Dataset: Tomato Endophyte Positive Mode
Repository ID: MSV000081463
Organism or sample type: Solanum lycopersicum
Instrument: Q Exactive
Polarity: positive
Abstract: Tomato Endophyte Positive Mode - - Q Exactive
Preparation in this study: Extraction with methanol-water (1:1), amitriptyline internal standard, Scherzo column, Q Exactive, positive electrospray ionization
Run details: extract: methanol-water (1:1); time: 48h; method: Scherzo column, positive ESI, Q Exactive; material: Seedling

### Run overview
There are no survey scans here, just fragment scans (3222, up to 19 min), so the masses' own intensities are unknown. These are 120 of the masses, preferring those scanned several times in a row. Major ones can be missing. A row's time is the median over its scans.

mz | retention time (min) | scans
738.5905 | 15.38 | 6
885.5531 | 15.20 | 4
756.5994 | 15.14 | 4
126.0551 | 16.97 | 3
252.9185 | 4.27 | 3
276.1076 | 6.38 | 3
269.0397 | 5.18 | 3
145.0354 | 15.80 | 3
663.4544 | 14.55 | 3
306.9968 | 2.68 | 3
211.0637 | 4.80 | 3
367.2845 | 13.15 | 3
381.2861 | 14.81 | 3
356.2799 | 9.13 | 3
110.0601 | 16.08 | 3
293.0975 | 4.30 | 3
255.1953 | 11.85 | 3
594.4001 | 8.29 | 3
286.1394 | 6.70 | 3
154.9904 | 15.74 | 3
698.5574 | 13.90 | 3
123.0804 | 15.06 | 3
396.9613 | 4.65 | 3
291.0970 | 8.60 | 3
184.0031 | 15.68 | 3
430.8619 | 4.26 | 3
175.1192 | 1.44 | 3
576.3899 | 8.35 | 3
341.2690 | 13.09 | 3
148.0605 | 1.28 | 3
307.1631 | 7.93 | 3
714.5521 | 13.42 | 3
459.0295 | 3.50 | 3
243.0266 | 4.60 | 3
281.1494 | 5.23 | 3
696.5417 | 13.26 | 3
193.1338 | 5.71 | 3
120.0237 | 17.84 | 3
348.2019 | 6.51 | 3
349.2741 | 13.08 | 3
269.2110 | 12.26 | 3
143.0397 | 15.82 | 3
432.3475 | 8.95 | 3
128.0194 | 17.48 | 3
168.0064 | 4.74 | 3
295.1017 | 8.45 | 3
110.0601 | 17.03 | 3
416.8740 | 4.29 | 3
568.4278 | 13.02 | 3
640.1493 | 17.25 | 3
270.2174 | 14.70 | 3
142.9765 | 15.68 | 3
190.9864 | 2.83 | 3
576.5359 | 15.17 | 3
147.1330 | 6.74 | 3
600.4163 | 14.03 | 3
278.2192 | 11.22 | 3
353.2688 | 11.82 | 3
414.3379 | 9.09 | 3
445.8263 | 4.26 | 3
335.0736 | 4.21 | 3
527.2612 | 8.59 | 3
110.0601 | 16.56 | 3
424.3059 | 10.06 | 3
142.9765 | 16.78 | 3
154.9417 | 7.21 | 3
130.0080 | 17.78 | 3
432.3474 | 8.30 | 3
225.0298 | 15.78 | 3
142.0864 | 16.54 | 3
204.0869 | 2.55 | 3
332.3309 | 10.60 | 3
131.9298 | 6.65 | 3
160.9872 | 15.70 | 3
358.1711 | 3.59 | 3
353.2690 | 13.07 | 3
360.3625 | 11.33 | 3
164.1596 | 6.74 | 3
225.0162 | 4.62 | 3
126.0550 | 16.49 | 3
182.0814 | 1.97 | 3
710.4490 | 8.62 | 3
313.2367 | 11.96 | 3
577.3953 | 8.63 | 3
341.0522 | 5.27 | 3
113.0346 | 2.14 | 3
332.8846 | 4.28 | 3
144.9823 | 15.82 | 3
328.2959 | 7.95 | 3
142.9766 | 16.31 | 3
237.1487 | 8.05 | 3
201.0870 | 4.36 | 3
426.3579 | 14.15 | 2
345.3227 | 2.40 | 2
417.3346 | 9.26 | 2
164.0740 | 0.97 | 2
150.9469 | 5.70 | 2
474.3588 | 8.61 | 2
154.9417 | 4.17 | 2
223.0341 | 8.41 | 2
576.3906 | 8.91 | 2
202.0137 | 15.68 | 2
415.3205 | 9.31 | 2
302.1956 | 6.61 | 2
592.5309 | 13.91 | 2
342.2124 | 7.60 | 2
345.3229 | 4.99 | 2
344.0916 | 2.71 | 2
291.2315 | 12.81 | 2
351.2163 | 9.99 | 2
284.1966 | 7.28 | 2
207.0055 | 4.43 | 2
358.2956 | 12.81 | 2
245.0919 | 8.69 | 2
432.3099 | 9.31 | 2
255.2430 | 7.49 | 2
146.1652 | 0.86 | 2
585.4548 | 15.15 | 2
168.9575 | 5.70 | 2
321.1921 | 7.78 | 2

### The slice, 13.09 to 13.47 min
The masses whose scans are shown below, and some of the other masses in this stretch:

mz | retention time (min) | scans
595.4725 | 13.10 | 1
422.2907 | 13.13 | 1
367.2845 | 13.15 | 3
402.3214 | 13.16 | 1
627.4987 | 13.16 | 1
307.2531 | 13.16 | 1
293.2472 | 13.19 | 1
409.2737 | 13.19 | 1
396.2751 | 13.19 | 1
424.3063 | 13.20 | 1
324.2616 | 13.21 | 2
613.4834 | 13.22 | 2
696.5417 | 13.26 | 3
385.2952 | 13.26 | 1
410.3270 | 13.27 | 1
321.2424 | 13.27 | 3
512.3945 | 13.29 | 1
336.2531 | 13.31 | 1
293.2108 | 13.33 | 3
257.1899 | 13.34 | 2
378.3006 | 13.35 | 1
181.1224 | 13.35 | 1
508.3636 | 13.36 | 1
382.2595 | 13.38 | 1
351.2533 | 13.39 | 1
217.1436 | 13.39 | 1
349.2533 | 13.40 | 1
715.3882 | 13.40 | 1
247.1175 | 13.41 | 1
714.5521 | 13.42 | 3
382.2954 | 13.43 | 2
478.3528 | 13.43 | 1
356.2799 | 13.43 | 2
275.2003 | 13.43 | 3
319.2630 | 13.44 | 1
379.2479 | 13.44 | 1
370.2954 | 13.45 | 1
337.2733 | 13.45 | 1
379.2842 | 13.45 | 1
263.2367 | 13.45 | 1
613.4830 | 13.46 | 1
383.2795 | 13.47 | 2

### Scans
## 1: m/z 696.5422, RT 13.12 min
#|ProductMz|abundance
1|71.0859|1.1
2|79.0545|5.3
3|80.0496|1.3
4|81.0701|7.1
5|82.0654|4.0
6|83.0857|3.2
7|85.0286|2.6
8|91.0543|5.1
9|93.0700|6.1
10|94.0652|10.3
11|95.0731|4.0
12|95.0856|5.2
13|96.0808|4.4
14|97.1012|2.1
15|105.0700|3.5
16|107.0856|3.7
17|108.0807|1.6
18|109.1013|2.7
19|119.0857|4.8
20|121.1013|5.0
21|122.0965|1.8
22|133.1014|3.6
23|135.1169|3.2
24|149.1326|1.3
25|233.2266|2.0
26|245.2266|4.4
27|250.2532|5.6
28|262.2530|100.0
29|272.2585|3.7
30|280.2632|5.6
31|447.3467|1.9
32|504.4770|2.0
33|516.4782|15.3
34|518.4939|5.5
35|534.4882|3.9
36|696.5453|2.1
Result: A weak lead: HexCer 34:3;O2, C40H73NO8, [M+H]+. (p = 0.56).
Peak formulas, by exact mass: 79.0545: C6H7+; 81.0701: C6H9+; 82.0654: C5H8N+; 91.0543: C7H7+; 93.0700: C7H9+; 94.0652: C6H8N+; 95.0856: C7H11+; 96.0808: C6H10N+; 119.0857: C9H11+; 121.1013: C9H13+; 245.2266: C18H29+; 250.2532: C17H32N+; 262.2530: C18H32N+; 280.2632: C18H34NO+; 516.4782: C34H62NO2+ (C6H12O6 lost); 518.4939: C34H64NO2+ (C6H10O6 lost); 696.5453: C40H74NO8+ (precursor)

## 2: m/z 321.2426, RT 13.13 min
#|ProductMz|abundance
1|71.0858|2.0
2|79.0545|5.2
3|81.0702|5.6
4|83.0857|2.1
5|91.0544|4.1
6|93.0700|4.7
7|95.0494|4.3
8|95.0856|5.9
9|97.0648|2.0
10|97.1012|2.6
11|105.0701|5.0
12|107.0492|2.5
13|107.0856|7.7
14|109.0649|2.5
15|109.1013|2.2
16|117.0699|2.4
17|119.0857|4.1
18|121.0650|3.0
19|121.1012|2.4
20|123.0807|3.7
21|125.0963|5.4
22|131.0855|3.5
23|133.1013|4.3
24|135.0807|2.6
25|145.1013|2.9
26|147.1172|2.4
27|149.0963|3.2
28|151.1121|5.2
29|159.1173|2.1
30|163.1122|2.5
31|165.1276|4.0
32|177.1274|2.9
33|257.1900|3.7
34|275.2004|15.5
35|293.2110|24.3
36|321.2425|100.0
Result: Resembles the [M+H-2H2O]+ spectrum of FA 18:2;O3 (m/z 293.2111); the precursor differs by +C2H4. That gives C20H33O3+. The link is tentative.
Peak formulas, by exact mass: 79.0545: C6H7+; 81.0702: C6H9+; 83.0857: C6H11+; 91.0544: C7H7+; 93.0700: C7H9+; 95.0494: C6H7O+; 95.0856: C7H11+; 97.0648: C6H9O+; 97.1012: C7H13+; 105.0701: C8H9+; 107.0492: C7H7O+; 107.0856: C8H11+; 109.0649: C7H9O+; 109.1013: C8H13+; 117.0699: C9H9+; 119.0857: C9H11+; 121.0650: C8H9O+; 121.1012: C9H13+; 123.0807: C8H11O+ (C12H22O2 lost); 125.0963: C8H13O+ (C12H20O2 lost); 131.0855: C10H11+ (C10H22O3 lost); 133.1013: C10H13+ (C10H20O3 lost); 135.0807: C9H11O+ (C11H22O2 lost); 145.1013: C11H13+ (C9H20O3 lost); 147.1172: C11H15+ (C9H18O3 lost); 149.0963: C10H13O+ (C10H20O2 lost); 151.1121: C10H15O+ (C10H18O2 lost); 159.1173: C12H15+ (C8H18O3 lost); 163.1122: C11H15O+ (C9H18O2 lost); 165.1276: C11H17O+ (C9H16O2 lost); 177.1274: C12H17O+ (C8H16O2 lost); 257.1900: C18H25O+; 275.2004: C18H27O2+ (C2H6O lost); 293.2110: C18H29O3+ (C2H4 lost); 321.2425: C20H33O3+ (precursor)

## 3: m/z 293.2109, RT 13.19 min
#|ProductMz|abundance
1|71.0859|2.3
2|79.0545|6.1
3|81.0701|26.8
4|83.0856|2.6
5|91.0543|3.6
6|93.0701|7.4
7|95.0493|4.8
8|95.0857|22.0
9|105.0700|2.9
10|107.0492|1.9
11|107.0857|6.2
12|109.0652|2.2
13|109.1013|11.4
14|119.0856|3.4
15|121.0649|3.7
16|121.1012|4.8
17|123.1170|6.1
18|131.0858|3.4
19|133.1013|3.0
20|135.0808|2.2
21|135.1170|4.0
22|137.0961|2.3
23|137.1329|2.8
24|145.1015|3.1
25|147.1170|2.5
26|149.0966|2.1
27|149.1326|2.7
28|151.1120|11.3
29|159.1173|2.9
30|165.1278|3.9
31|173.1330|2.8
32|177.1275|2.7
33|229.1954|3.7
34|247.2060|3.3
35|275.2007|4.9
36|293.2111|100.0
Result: Ion formula C18H29O3+; adduct and structure open. (p = 1.00). Likely class: Fatty Acyls. Possibly formed in the source.
Peak formulas, by exact mass: 71.0859: C5H11+; 79.0545: C6H7+; 81.0701: C6H9+; 83.0856: C6H11+; 91.0543: C7H7+; 93.0701: C7H9+; 95.0493: C6H7O+ (C12H22O2 lost); 95.0857: C7H11+ (C11H18O3 lost); 105.0700: C8H9+ (C10H20O3 lost); 107.0492: C7H7O+ (C11H22O2 lost); 107.0857: C8H11+ (C10H18O3 lost); 109.0652: C7H9O+ (C11H20O2 lost); 109.1013: C8H13+ (C10H16O3 lost); 119.0856: C9H11+ (C9H18O3 lost); 121.0649: C8H9O+ (C10H20O2 lost); 121.1012: C9H13+ (C9H16O3 lost); 123.1170: C9H15+ (C9H14O3 lost); 131.0858: C10H11+ (C8H18O3 lost); 133.1013: C10H13+ (C8H16O3 lost); 135.0808: C9H11O+ (C9H18O2 lost); 135.1170: C10H15+ (C8H14O3 lost); 137.0961: C9H13O+ (C9H16O2 lost); 137.1329: C10H17+ (C8H12O3 lost); 145.1015: C11H13+ (C7H16O3 lost); 147.1170: C11H15+ (C7H14O3 lost); 149.0966: C10H13O+ (C8H16O2 lost); 149.1326: C11H17+ (C7H12O3 lost); 151.1120: C10H15O+ (C8H14O2 lost); 159.1173: C12H15+ (C6H14O3 lost); 165.1278: C11H17O+ (C7H12O2 lost); 173.1330: C13H17+ (C5H12O3 lost); 177.1275: C12H17O+ (C6H12O2 lost); 229.1954: C17H25+ (CH2O2 + H2O lost); 247.2060: C17H27O+ (CH2O2 lost); 275.2007: C18H27O2+ (H2O lost); 293.2111: C18H29O3+ (precursor)

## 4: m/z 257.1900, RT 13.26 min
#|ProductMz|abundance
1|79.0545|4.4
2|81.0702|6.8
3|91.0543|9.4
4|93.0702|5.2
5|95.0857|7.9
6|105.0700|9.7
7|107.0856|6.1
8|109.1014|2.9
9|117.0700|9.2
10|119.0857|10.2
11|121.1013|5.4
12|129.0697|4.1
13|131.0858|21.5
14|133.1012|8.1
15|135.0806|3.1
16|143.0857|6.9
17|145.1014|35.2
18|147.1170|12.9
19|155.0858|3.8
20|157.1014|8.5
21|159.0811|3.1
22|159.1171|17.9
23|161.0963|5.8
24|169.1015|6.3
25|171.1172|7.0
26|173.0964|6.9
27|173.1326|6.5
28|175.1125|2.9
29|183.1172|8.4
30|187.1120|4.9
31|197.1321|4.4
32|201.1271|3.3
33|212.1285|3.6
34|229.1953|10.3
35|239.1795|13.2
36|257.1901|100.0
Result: Ion formula C18H25O+; adduct and structure open. (p = 1.00).
Peak formulas, by exact mass: 79.0545: C6H7+ (C12H18O lost); 81.0702: C6H9+ (C12H16O lost); 91.0543: C7H7+ (C11H18O lost); 93.0702: C7H9+ (C11H16O lost); 95.0857: C7H11+ (C11H14O lost); 105.0700: C8H9+ (C10H16O lost); 107.0856: C8H11+ (C10H14O lost); 109.1014: C8H13+ (C10H12O lost); 117.0700: C9H9+ (C9H16O lost); 119.0857: C9H11+ (C9H14O lost); 121.1013: C9H13+ (C9H12O lost); 129.0697: C10H9+ (C8H16O lost); 131.0858: C10H11+ (C8H14O lost); 133.1012: C10H13+ (C8H12O lost); 135.0806: C9H11O+ (C9H14 lost); 143.0857: C11H11+ (C7H14O lost); 145.1014: C11H13+ (C7H12O lost); 147.1170: C11H15+ (C7H10O lost); 155.0858: C12H11+ (C6H14O lost); 157.1014: C12H13+ (C6H12O lost); 159.0811: C11H11O+ (C7H14 lost); 159.1171: C12H15+ (C6H10O lost); 161.0963: C11H13O+ (C7H12 lost); 169.1015: C13H13+ (C5H12O lost); 171.1172: C13H15+ (C5H10O lost); 173.0964: C12H13O+ (C6H12 lost); 173.1326: C13H17+ (C5H8O lost); 175.1125: C12H15O+ (C6H10 lost); 183.1172: C14H15+ (C4H10O lost); 187.1120: C13H15O+ (C5H10 lost); 197.1321: C15H17+ (C3H8O lost); 201.1271: C14H17O+ (C4H8 lost); 229.1953: C17H25+ (CO lost); 239.1795: C18H23+ (H2O lost); 257.1901: C18H25O+ (precursor)

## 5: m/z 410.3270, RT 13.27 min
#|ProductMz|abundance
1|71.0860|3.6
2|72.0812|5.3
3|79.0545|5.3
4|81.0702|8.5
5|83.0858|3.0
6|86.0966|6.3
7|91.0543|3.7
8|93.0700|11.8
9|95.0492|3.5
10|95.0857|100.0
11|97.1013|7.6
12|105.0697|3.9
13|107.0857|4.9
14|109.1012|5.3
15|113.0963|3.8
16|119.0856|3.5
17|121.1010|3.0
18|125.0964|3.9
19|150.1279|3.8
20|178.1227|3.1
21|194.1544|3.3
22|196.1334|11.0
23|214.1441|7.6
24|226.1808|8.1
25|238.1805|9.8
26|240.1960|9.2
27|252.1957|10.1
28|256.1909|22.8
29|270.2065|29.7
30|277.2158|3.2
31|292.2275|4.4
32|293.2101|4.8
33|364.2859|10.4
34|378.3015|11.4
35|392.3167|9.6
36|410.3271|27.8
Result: Ion formula C24H44NO4+; adduct and structure open. (p = 0.99).
Peak formulas, by exact mass: 72.0812: C4H10N+; 79.0545: C6H7+; 81.0702: C6H9+; 86.0966: C5H12N+; 93.0700: C7H9+; 95.0857: C7H11+; 97.1013: C7H13+; 107.0857: C8H11+; 109.1012: C8H13+; 196.1334: C11H18NO2+; 214.1441: C11H20NO3+ (C13H24O lost); 226.1808: C13H24NO2+ (C11H20O2 lost); 238.1805: C14H24NO2+ (C10H20O2 lost); 240.1960: C14H26NO2+ (C10H18O2 lost); 252.1957: C15H26NO2+ (C9H18O2 lost); 256.1909: C14H26NO3+ (C10H18O lost); 270.2065: C15H28NO3+ (C9H16O lost); 292.2275: C18H30NO2+ (C6H14O2 lost); 293.2101: C18H29O3+ (C6H15NO lost); 364.2859: C22H38NO3+ (C2H6O lost); 378.3015: C23H40NO3+ (CH4O lost); 392.3167: C24H42NO3+ (H2O lost); 410.3271: C24H44NO4+ (precursor)

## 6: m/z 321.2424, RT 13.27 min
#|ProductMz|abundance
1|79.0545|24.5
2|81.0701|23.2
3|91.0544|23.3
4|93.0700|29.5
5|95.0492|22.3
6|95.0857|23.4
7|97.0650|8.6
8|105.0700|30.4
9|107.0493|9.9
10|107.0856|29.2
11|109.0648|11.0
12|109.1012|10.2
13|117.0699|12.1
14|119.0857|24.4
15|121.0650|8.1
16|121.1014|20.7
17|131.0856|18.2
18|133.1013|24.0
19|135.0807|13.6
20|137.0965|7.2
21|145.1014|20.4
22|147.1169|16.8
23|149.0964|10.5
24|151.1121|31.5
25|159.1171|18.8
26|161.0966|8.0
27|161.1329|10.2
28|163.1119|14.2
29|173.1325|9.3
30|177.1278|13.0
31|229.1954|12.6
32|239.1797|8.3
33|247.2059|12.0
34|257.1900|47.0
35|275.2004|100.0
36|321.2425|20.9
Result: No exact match. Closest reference: FA 18:2;O3 ([M+H-2H2O]+ 293.2111), shifted by +28.0313 (+C2H4). Ion formula C20H33O3+. Probably C2H4 more (chain two carbons longer, or two methyls); the site is not known. The formula is firmer than the structure.
Peak formulas, by exact mass: 79.0545: C6H7+; 81.0701: C6H9+; 91.0544: C7H7+; 93.0700: C7H9+; 95.0492: C6H7O+; 95.0857: C7H11+; 97.0650: C6H9O+; 105.0700: C8H9+; 107.0493: C7H7O+; 107.0856: C8H11+; 109.0648: C7H9O+; 109.1012: C8H13+; 117.0699: C9H9+; 119.0857: C9H11+; 121.0650: C8H9O+; 121.1014: C9H13+; 131.0856: C10H11+ (C10H22O3 lost); 133.1013: C10H13+ (C10H20O3 lost); 135.0807: C9H11O+ (C11H22O2 lost); 137.0965: C9H13O+ (C11H20O2 lost); 145.1014: C11H13+ (C9H20O3 lost); 147.1169: C11H15+ (C9H18O3 lost); 149.0964: C10H13O+ (C10H20O2 lost); 151.1121: C10H15O+ (C10H18O2 lost); 159.1171: C12H15+ (C8H18O3 lost); 161.1329: C12H17+ (C8H16O3 lost); 163.1119: C11H15O+ (C9H18O2 lost); 173.1325: C13H17+ (C7H16O3 lost); 177.1278: C12H17O+ (C8H16O2 lost); 229.1954: C17H25+ (C3H8O3 lost); 239.1797: C18H23+; 247.2059: C17H27O+ (C3H6O2 lost); 257.1900: C18H25O+; 275.2004: C18H27O2+ (C2H6O lost); 321.2425: C20H33O3+ (precursor)

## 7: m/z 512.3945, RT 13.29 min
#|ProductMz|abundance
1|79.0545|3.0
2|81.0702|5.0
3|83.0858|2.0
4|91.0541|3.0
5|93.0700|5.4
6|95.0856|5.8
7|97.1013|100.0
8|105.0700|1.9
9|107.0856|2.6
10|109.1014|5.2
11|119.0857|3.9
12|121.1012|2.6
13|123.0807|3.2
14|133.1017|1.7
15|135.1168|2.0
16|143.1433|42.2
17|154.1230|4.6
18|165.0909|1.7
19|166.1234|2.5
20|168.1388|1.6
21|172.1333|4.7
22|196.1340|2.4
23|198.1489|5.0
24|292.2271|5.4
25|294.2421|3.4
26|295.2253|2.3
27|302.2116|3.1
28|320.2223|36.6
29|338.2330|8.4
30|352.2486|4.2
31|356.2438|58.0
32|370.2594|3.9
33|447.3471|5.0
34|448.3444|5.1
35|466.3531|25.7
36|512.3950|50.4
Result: Ion formula C29H54NO6+; adduct and structure open. (p = 0.93).
Peak formulas, by exact mass: 81.0702: C6H9+; 93.0700: C7H9+; 95.0856: C7H11+; 97.1013: C7H13+; 109.1014: C8H13+; 143.1433: C9H19O+; 154.1230: C9H16NO+; 172.1333: C9H18NO2+; 198.1489: C11H20NO2+; 292.2271: C18H30NO2+; 338.2330: C19H32NO4+ (C10H22O2 lost); 352.2486: C20H34NO4+ (C9H20O2 lost); 356.2438: C19H34NO5+ (C10H20O lost); 447.3471: C28H47O4+; 448.3444: C27H46NO4+; 466.3531: C27H48NO5+ (C2H6O lost); 512.3950: C29H54NO6+ (precursor)

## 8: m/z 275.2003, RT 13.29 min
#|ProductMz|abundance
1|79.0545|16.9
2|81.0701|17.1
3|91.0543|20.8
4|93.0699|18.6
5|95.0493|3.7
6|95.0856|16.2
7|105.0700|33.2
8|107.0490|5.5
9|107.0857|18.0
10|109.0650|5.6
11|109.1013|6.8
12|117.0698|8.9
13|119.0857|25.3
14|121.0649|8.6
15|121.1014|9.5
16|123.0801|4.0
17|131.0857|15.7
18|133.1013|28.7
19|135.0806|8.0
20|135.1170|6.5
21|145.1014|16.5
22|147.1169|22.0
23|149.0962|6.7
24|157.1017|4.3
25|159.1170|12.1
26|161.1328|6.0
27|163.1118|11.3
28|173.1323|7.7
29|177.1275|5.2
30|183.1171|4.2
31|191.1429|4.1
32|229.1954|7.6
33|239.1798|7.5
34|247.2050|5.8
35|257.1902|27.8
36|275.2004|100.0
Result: Ion formula C18H27O2+; adduct and structure open. (p = 1.00). Likely class: Fatty Acyls.
Peak formulas, by exact mass: 79.0545: C6H7+ (C12H20O2 lost); 81.0701: C6H9+ (C12H18O2 lost); 91.0543: C7H7+ (C11H20O2 lost); 93.0699: C7H9+ (C11H18O2 lost); 95.0493: C6H7O+ (C12H20O lost); 95.0856: C7H11+ (C11H16O2 lost); 105.0700: C8H9+ (C10H18O2 lost); 107.0490: C7H7O+ (C11H20O lost); 107.0857: C8H11+ (C10H16O2 lost); 109.0650: C7H9O+ (C11H18O lost); 109.1013: C8H13+ (C10H14O2 lost); 117.0698: C9H9+ (C9H18O2 lost); 119.0857: C9H11+ (C9H16O2 lost); 121.0649: C8H9O+ (C10H18O lost); 121.1014: C9H13+ (C9H14O2 lost); 123.0801: C8H11O+ (C10H16O lost); 131.0857: C10H11+ (C8H16O2 lost); 133.1013: C10H13+ (C8H14O2 lost); 135.0806: C9H11O+ (C9H16O lost); 135.1170: C10H15+ (C8H12O2 lost); 145.1014: C11H13+ (C7H14O2 lost); 147.1169: C11H15+ (C7H12O2 lost); 149.0962: C10H13O+ (C8H14O lost); 157.1017: C12H13+ (C6H14O2 lost); 159.1170: C12H15+ (C6H12O2 lost); 161.1328: C12H17+ (C6H10O2 lost); 163.1118: C11H15O+ (C7H12O lost); 173.1323: C13H17+ (C5H10O2 lost); 177.1275: C12H17O+ (C6H10O lost); 191.1429: C13H19O+ (C5H8O lost); 229.1954: C17H25+ (CH2O2 lost); 239.1798: C18H23+ (2 H2O lost); 247.2050: C17H27O+ (CO lost); 257.1902: C18H25O+ (H2O lost); 275.2004: C18H27O2+ (precursor)

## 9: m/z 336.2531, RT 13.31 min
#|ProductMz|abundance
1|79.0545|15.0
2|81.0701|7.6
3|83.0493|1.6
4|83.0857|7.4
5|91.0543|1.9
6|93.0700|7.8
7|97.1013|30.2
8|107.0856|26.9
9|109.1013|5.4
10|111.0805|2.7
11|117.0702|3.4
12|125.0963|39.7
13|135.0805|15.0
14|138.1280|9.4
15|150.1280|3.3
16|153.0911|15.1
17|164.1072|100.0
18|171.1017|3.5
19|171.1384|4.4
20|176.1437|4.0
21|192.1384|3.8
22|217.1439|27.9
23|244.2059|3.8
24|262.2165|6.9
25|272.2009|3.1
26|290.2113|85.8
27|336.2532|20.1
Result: Likely formula C20H33NO3 ([M+H]+, ion C20H34NO3+). (p = 0.92).
Peak formulas, by exact mass: 79.0545: C6H7+; 81.0701: C6H9+; 83.0857: C6H11+; 93.0700: C7H9+; 97.1013: C7H13+; 107.0856: C8H11+; 109.1013: C8H13+; 125.0963: C8H13O+; 135.0805: C9H11O+; 138.1280: C9H16N+ (C11H18O3 lost); 153.0911: C9H13O2+ (C11H21NO lost); 164.1072: C10H14NO+ (C10H20O2 lost); 171.1384: C10H19O2+ (C10H15NO lost); 176.1437: C12H18N+ (C8H16O3 lost); 262.2165: C17H28NO+ (C3H6O2 lost); 290.2113: C18H28NO2+ (C2H6O lost); 336.2532: C20H34NO3+ (precursor)

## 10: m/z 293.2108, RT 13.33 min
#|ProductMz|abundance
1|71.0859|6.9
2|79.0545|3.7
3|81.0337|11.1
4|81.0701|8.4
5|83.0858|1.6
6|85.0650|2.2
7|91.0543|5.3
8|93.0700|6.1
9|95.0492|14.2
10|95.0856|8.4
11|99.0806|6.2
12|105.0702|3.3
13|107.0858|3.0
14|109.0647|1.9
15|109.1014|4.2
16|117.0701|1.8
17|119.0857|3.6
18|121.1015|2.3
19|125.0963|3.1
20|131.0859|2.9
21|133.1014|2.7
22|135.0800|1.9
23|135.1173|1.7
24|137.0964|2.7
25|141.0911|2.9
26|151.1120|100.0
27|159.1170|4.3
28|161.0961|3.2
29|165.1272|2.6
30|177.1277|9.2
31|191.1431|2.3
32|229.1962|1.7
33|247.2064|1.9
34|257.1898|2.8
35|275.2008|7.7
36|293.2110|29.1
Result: Ion formula C18H29O3+; adduct and structure open. Possibly formed in the source. (p = 1.00).
Peak formulas, by exact mass: 71.0859: C5H11+; 81.0337: C5H5O+; 81.0701: C6H9+; 91.0543: C7H7+; 93.0700: C7H9+; 95.0492: C6H7O+ (C12H22O2 lost); 95.0856: C7H11+ (C11H18O3 lost); 99.0806: C6H11O+ (C12H18O2 lost); 109.1014: C8H13+ (C10H16O3 lost); 151.1120: C10H15O+ (C8H14O2 lost); 159.1170: C12H15+ (C6H14O3 lost); 177.1277: C12H17O+ (C6H12O2 lost); 275.2008: C18H27O2+ (H2O lost); 293.2110: C18H29O3+ (precursor)

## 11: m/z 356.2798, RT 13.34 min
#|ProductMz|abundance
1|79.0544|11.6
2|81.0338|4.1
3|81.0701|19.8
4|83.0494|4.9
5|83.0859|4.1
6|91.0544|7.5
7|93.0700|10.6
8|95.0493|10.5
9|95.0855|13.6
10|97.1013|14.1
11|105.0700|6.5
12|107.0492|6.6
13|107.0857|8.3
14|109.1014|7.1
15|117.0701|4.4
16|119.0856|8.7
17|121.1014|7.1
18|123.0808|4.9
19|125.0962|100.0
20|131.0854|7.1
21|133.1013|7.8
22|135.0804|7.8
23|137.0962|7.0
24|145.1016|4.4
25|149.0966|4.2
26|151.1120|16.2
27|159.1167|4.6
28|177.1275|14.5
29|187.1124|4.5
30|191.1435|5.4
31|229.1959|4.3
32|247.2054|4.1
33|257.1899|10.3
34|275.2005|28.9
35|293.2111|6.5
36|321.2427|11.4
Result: Ion formula C20H38NO4+; adduct and structure open. (p = 0.98).
Peak formulas, by exact mass: 79.0544: C6H7+; 81.0338: C5H5O+; 81.0701: C6H9+; 83.0494: C5H7O+; 83.0859: C6H11+; 91.0544: C7H7+; 93.0700: C7H9+; 95.0493: C6H7O+; 95.0855: C7H11+; 97.1013: C7H13+; 105.0700: C8H9+; 107.0492: C7H7O+; 107.0857: C8H11+; 109.1014: C8H13+; 117.0701: C9H9+; 119.0856: C9H11+; 121.1014: C9H13+; 123.0808: C8H11O+; 125.0962: C8H13O+; 131.0854: C10H11+; 133.1013: C10H13+; 135.0804: C9H11O+; 137.0962: C9H13O+; 145.1016: C11H13+; 149.0966: C10H13O+; 151.1120: C10H15O+; 159.1167: C12H15+; 177.1275: C12H17O+; 187.1124: C13H15O+; 191.1435: C13H19O+; 229.1959: C17H25+; 247.2054: C17H27O+; 257.1899: C18H25O+; 275.2005: C18H27O2+; 293.2111: C18H29O3+; 321.2427: C20H33O3+ (H2O + NH3 lost)

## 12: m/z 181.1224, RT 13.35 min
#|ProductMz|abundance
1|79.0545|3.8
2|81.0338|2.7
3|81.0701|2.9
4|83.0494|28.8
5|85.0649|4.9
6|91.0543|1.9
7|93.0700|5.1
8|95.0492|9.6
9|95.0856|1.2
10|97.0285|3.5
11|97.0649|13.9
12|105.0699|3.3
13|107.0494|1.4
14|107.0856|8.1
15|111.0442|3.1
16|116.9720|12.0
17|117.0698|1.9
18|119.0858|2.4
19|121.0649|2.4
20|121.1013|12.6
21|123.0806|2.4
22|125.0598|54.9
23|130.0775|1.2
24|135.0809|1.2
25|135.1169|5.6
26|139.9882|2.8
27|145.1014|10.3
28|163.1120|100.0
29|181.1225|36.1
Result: Ion formula C11H17O2+; adduct and structure open. (p = 1.00).
Peak formulas, by exact mass: 83.0494: C5H7O+ (C6H10O lost); 85.0649: C5H9O+ (C6H8O lost); 93.0700: C7H9+ (C4H8O2 lost); 95.0492: C6H7O+ (C5H10O lost); 97.0649: C6H9O+ (C5H8O lost); 107.0856: C8H11+ (C3H6O2 lost); 121.1013: C9H13+ (C2H4O2 lost); 125.0598: C7H9O2+ (C4H8 lost); 135.1169: C10H15+ (CH2O2 lost); 145.1014: C11H13+ (2 H2O lost); 163.1120: C11H15O+ (H2O lost); 181.1225: C11H17O2+ (precursor)

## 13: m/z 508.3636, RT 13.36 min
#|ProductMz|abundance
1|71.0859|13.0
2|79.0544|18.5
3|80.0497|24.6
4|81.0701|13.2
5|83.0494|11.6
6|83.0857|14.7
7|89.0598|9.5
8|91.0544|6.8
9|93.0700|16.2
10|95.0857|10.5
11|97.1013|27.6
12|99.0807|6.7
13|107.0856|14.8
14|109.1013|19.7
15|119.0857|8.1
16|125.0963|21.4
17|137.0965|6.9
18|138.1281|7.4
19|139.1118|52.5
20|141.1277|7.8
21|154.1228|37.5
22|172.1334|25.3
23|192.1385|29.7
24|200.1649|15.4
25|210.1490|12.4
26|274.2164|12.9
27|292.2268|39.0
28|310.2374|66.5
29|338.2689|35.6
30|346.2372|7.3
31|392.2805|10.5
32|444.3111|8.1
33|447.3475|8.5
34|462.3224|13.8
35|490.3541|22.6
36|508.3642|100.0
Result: Best ion formula, uncertain: C29H50NO6+. (p = 0.78).
Peak formulas, by exact mass: 71.0859: C5H11+; 79.0544: C6H7+; 80.0497: C5H6N+; 81.0701: C6H9+; 83.0494: C5H7O+; 83.0857: C6H11+; 91.0544: C7H7+; 93.0700: C7H9+; 95.0857: C7H11+; 97.1013: C7H13+; 99.0807: C6H11O+; 107.0856: C8H11+; 109.1013: C8H13+; 119.0857: C9H11+; 125.0963: C8H13O+; 137.0965: C9H13O+; 138.1281: C9H16N+; 139.1118: C9H15O+; 141.1277: C9H17O+; 154.1228: C9H16NO+; 172.1334: C9H18NO2+; 192.1385: C12H18NO+; 200.1649: C11H22NO2+; 210.1490: C12H20NO2+; 274.2164: C18H28NO+; 292.2268: C18H30NO2+; 310.2374: C18H32NO3+ (C11H18O3 lost); 338.2689: C20H36NO3+ (C9H14O3 lost); 346.2372: C21H32NO3+ (C8H18O3 lost); 392.2805: C23H38NO4+ (C6H12O2 lost); 444.3111: C27H42NO4+; 447.3475: C28H47O4+ (CH3NO2 lost); 462.3224: C27H44NO5+ (C2H6O lost); 490.3541: C29H48NO5+ (H2O lost); 508.3642: C29H50NO6+ (precursor)

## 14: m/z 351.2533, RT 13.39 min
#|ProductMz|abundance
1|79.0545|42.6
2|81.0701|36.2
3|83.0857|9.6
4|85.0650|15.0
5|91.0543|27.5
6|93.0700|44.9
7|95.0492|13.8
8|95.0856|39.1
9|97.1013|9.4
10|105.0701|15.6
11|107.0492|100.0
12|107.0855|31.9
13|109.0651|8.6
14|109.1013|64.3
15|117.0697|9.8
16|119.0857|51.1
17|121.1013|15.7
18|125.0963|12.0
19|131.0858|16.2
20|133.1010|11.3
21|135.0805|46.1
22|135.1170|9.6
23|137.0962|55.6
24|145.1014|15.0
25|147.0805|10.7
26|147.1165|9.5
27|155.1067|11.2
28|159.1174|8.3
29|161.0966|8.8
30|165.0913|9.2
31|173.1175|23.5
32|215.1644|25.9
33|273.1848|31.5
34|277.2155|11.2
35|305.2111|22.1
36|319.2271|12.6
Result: Likely formula C21H34O4 ([M+H]+, ion C21H35O4+). (p = 0.78).
Peak formulas, by exact mass: 79.0545: C6H7+; 81.0701: C6H9+; 83.0857: C6H11+; 85.0650: C5H9O+; 91.0543: C7H7+; 93.0700: C7H9+; 95.0492: C6H7O+; 95.0856: C7H11+; 97.1013: C7H13+; 105.0701: C8H9+; 107.0492: C7H7O+; 107.0855: C8H11+; 109.0651: C7H9O+; 109.1013: C8H13+; 117.0697: C9H9+; 119.0857: C9H11+; 121.1013: C9H13+; 125.0963: C8H13O+; 131.0858: C10H11+; 133.1010: C10H13+; 135.0805: C9H11O+; 135.1170: C10H15+; 137.0962: C9H13O+; 145.1014: C11H13+; 147.0805: C10H11O+; 147.1165: C11H15+; 155.1067: C9H15O2+ (C12H20O2 lost); 159.1174: C12H15+ (C9H20O4 lost); 161.0966: C11H13O+ (C10H22O3 lost); 165.0913: C10H13O2+ (C11H22O2 lost); 173.1175: C9H17O3+ (C12H18O lost); 215.1644: C12H23O3+ (C9H12O lost); 273.1848: C18H25O2+; 277.2155: C18H29O2+ (C3H6O2 lost); 305.2111: C19H29O3+ (C2H6O lost); 319.2271: C20H31O3+ (CH4O lost)

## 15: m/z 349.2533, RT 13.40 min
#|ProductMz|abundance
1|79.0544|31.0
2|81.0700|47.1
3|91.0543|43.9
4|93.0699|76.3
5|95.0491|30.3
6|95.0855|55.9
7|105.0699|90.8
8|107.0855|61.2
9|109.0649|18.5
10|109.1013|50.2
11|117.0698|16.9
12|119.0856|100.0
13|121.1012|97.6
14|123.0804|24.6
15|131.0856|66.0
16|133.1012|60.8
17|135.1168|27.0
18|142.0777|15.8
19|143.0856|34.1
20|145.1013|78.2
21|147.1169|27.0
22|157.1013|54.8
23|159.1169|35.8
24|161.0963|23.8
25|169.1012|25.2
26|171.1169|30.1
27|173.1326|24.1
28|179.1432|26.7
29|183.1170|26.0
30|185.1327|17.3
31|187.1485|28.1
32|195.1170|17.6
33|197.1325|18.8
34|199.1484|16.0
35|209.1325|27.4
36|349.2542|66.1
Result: Ion formula C25H33O+; adduct and structure open. (p = 0.91).
Candidates, with the chance of each: CC(C=O)=CC=CC=C(C)C=CC=C(C)C=CC1C(C)=CC(O)CC1(C)C as [M+H-H2O]+, p=9%; CC(C=O)=CC=CC=C(C)C=CC=C(C)C=CC1C(C)=CC=CC1(C)C as [M+H]+ (in silico), p=4%; CC(C)=CC=CC(C)=CC=CC(C)=CC=CC=C(C)C=CC=C(C)C=O as [M+H]+ (in silico), p=3%; not listed, p=84%
Peak formulas, by exact mass: 79.0544: C6H7+; 81.0700: C6H9+; 91.0543: C7H7+; 93.0699: C7H9+; 95.0491: C6H7O+; 95.0855: C7H11+; 105.0699: C8H9+; 107.0855: C8H11+; 109.0649: C7H9O+; 109.1013: C8H13+; 117.0698: C9H9+; 119.0856: C9H11+; 121.1012: C9H13+; 123.0804: C8H11O+; 131.0856: C10H11+; 133.1012: C10H13+; 135.1168: C10H15+; 142.0777: C11H10+•; 143.0856: C11H11+; 145.1013: C11H13+; 147.1169: C11H15+; 157.1013: C12H13+ (C13H20O lost); 159.1169: C12H15+ (C13H18O lost); 161.0963: C11H13O+ (C14H20 lost); 169.1012: C13H13+ (C12H20O lost); 171.1169: C13H15+ (C12H18O lost); 173.1326: C13H17+ (C12H16O lost); 179.1432: C12H19O+ (C13H14 lost); 183.1170: C14H15+ (C11H18O lost); 185.1327: C14H17+ (C11H16O lost); 187.1485: C14H19+ (C11H14O lost); 195.1170: C15H15+ (C10H18O lost); 197.1325: C15H17+ (C10H16O lost); 199.1484: C15H19+ (C10H14O lost); 209.1325: C16H17+ (C9H16O lost); 349.2542: C25H33O+ (precursor)

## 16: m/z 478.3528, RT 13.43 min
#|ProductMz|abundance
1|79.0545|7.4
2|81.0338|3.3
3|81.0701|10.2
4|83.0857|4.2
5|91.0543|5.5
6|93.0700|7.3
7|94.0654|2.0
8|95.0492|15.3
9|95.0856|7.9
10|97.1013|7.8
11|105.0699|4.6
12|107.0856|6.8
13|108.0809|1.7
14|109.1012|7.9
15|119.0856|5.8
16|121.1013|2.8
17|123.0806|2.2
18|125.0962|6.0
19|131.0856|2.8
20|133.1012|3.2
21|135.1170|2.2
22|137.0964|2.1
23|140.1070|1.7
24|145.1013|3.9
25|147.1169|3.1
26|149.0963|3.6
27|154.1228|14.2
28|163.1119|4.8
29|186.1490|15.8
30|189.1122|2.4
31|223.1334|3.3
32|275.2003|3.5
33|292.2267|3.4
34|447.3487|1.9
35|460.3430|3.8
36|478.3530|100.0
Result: Best ion formula, uncertain: C28H48NO5+. (p = 0.78).
Peak formulas, by exact mass: 79.0545: C6H7+; 81.0338: C5H5O+; 81.0701: C6H9+; 83.0857: C6H11+; 91.0543: C7H7+; 93.0700: C7H9+; 94.0654: C6H8N+; 95.0492: C6H7O+; 95.0856: C7H11+; 97.1013: C7H13+; 105.0699: C8H9+; 107.0856: C8H11+; 108.0809: C7H10N+; 109.1012: C8H13+; 119.0856: C9H11+; 121.1013: C9H13+; 123.0806: C8H11O+; 125.0962: C8H13O+; 131.0856: C10H11+; 133.1012: C10H13+; 135.1170: C10H15+; 137.0964: C9H13O+; 140.1070: C8H14NO+; 145.1013: C11H13+; 147.1169: C11H15+; 149.0963: C10H13O+; 154.1228: C9H16NO+; 163.1119: C11H15O+; 186.1490: C10H20NO2+; 189.1122: C9H17O4+; 223.1334: C13H19O3+; 275.2003: C18H27O2+; 292.2267: C18H30NO2+ (C10H18O3 lost); 460.3430: C28H46NO4+ (H2O lost); 478.3530: C28H48NO5+ (precursor)

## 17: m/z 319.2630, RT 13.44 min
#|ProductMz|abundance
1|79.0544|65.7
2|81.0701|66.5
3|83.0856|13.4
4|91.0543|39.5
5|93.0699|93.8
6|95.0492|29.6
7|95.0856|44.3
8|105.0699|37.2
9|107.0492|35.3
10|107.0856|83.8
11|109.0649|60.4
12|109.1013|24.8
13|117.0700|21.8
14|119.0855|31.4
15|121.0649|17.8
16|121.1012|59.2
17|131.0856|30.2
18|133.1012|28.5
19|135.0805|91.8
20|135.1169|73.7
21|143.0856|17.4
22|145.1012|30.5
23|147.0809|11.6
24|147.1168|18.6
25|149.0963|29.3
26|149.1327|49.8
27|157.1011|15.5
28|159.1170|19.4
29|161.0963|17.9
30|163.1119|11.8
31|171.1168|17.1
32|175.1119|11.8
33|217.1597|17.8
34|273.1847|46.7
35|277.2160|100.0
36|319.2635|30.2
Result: Ion formula C21H35O2+; adduct and structure open. (p = 0.98).
Peak formulas, by exact mass: 79.0544: C6H7+; 81.0701: C6H9+; 83.0856: C6H11+; 91.0543: C7H7+; 93.0699: C7H9+; 95.0492: C6H7O+; 95.0856: C7H11+; 105.0699: C8H9+; 107.0492: C7H7O+; 107.0856: C8H11+; 109.0649: C7H9O+; 109.1013: C8H13+; 117.0700: C9H9+; 119.0855: C9H11+; 121.0649: C8H9O+ (C13H26O lost); 121.1012: C9H13+ (C12H22O2 lost); 131.0856: C10H11+ (C11H24O2 lost); 133.1012: C10H13+ (C11H22O2 lost); 135.0805: C9H11O+ (C12H24O lost); 135.1169: C10H15+ (C11H20O2 lost); 143.0856: C11H11+; 145.1012: C11H13+ (C10H22O2 lost); 147.0809: C10H11O+ (C11H24O lost); 147.1168: C11H15+ (C10H20O2 lost); 149.0963: C10H13O+ (C11H22O lost); 149.1327: C11H17+ (C10H18O2 lost); 157.1011: C12H13+; 159.1170: C12H15+ (C9H20O2 lost); 161.0963: C11H13O+ (C10H22O lost); 163.1119: C11H15O+ (C10H20O lost); 171.1168: C13H15+; 175.1119: C12H15O+ (C9H20O lost); 217.1597: C15H21O+ (C6H14O lost); 277.2160: C18H29O2+ (C3H6 lost); 319.2635: C21H35O2+ (precursor)

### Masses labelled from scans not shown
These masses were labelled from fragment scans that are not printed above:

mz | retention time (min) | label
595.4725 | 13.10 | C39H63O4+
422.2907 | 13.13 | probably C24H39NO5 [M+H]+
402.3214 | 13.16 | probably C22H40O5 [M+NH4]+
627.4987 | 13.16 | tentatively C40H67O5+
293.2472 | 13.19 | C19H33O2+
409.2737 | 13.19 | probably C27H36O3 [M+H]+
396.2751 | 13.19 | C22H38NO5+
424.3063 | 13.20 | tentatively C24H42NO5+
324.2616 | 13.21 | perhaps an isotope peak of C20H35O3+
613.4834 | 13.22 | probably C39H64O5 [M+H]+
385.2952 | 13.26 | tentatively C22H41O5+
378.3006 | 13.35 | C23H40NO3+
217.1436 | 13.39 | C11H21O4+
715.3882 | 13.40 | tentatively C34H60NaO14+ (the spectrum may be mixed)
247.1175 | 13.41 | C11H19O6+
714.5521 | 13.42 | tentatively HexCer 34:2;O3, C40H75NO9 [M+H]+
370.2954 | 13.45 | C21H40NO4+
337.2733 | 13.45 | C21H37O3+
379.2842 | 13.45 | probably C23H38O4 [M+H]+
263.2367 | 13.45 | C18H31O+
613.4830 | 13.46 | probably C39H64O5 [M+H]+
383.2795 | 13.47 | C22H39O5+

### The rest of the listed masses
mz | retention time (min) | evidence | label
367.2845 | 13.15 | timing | probably [M+H-H2O]+ of the molecule that gives 402.3214 (C22H40O5)
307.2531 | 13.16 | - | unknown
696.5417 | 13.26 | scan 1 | tentatively HexCer 34:3;O2, C40H73NO8 [M+H]+
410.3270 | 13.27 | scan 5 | C24H44NO4+
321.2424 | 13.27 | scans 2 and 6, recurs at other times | C20H33O3+ (perhaps background, or a peak's tail)
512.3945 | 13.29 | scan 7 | C29H54NO6+
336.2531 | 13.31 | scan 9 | probably C20H33NO3 [M+H]+
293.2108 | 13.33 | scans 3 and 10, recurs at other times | C18H29O3+ (perhaps background, or a peak's tail)
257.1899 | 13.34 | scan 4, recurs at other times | C18H25O+ (perhaps background, or a peak's tail)
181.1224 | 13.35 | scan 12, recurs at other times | C11H17O2+ (perhaps background, or a peak's tail)
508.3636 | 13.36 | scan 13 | tentatively C29H50NO6+
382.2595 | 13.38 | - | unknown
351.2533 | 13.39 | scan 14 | probably C21H34O4 [M+H]+
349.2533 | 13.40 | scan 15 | C25H33O+
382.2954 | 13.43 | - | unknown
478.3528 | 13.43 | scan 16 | tentatively C28H48NO5+
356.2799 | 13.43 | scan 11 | C20H38NO4+
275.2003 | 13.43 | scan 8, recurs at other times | C18H27O2+ (perhaps background, or a peak's tail)
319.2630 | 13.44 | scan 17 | C21H35O2+
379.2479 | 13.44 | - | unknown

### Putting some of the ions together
- At 13.16 min, 2 masses probably come from one molecule, C22H40O5: 402.3214 [M+NH4]+ and 367.2845 [M+H-H2O]+.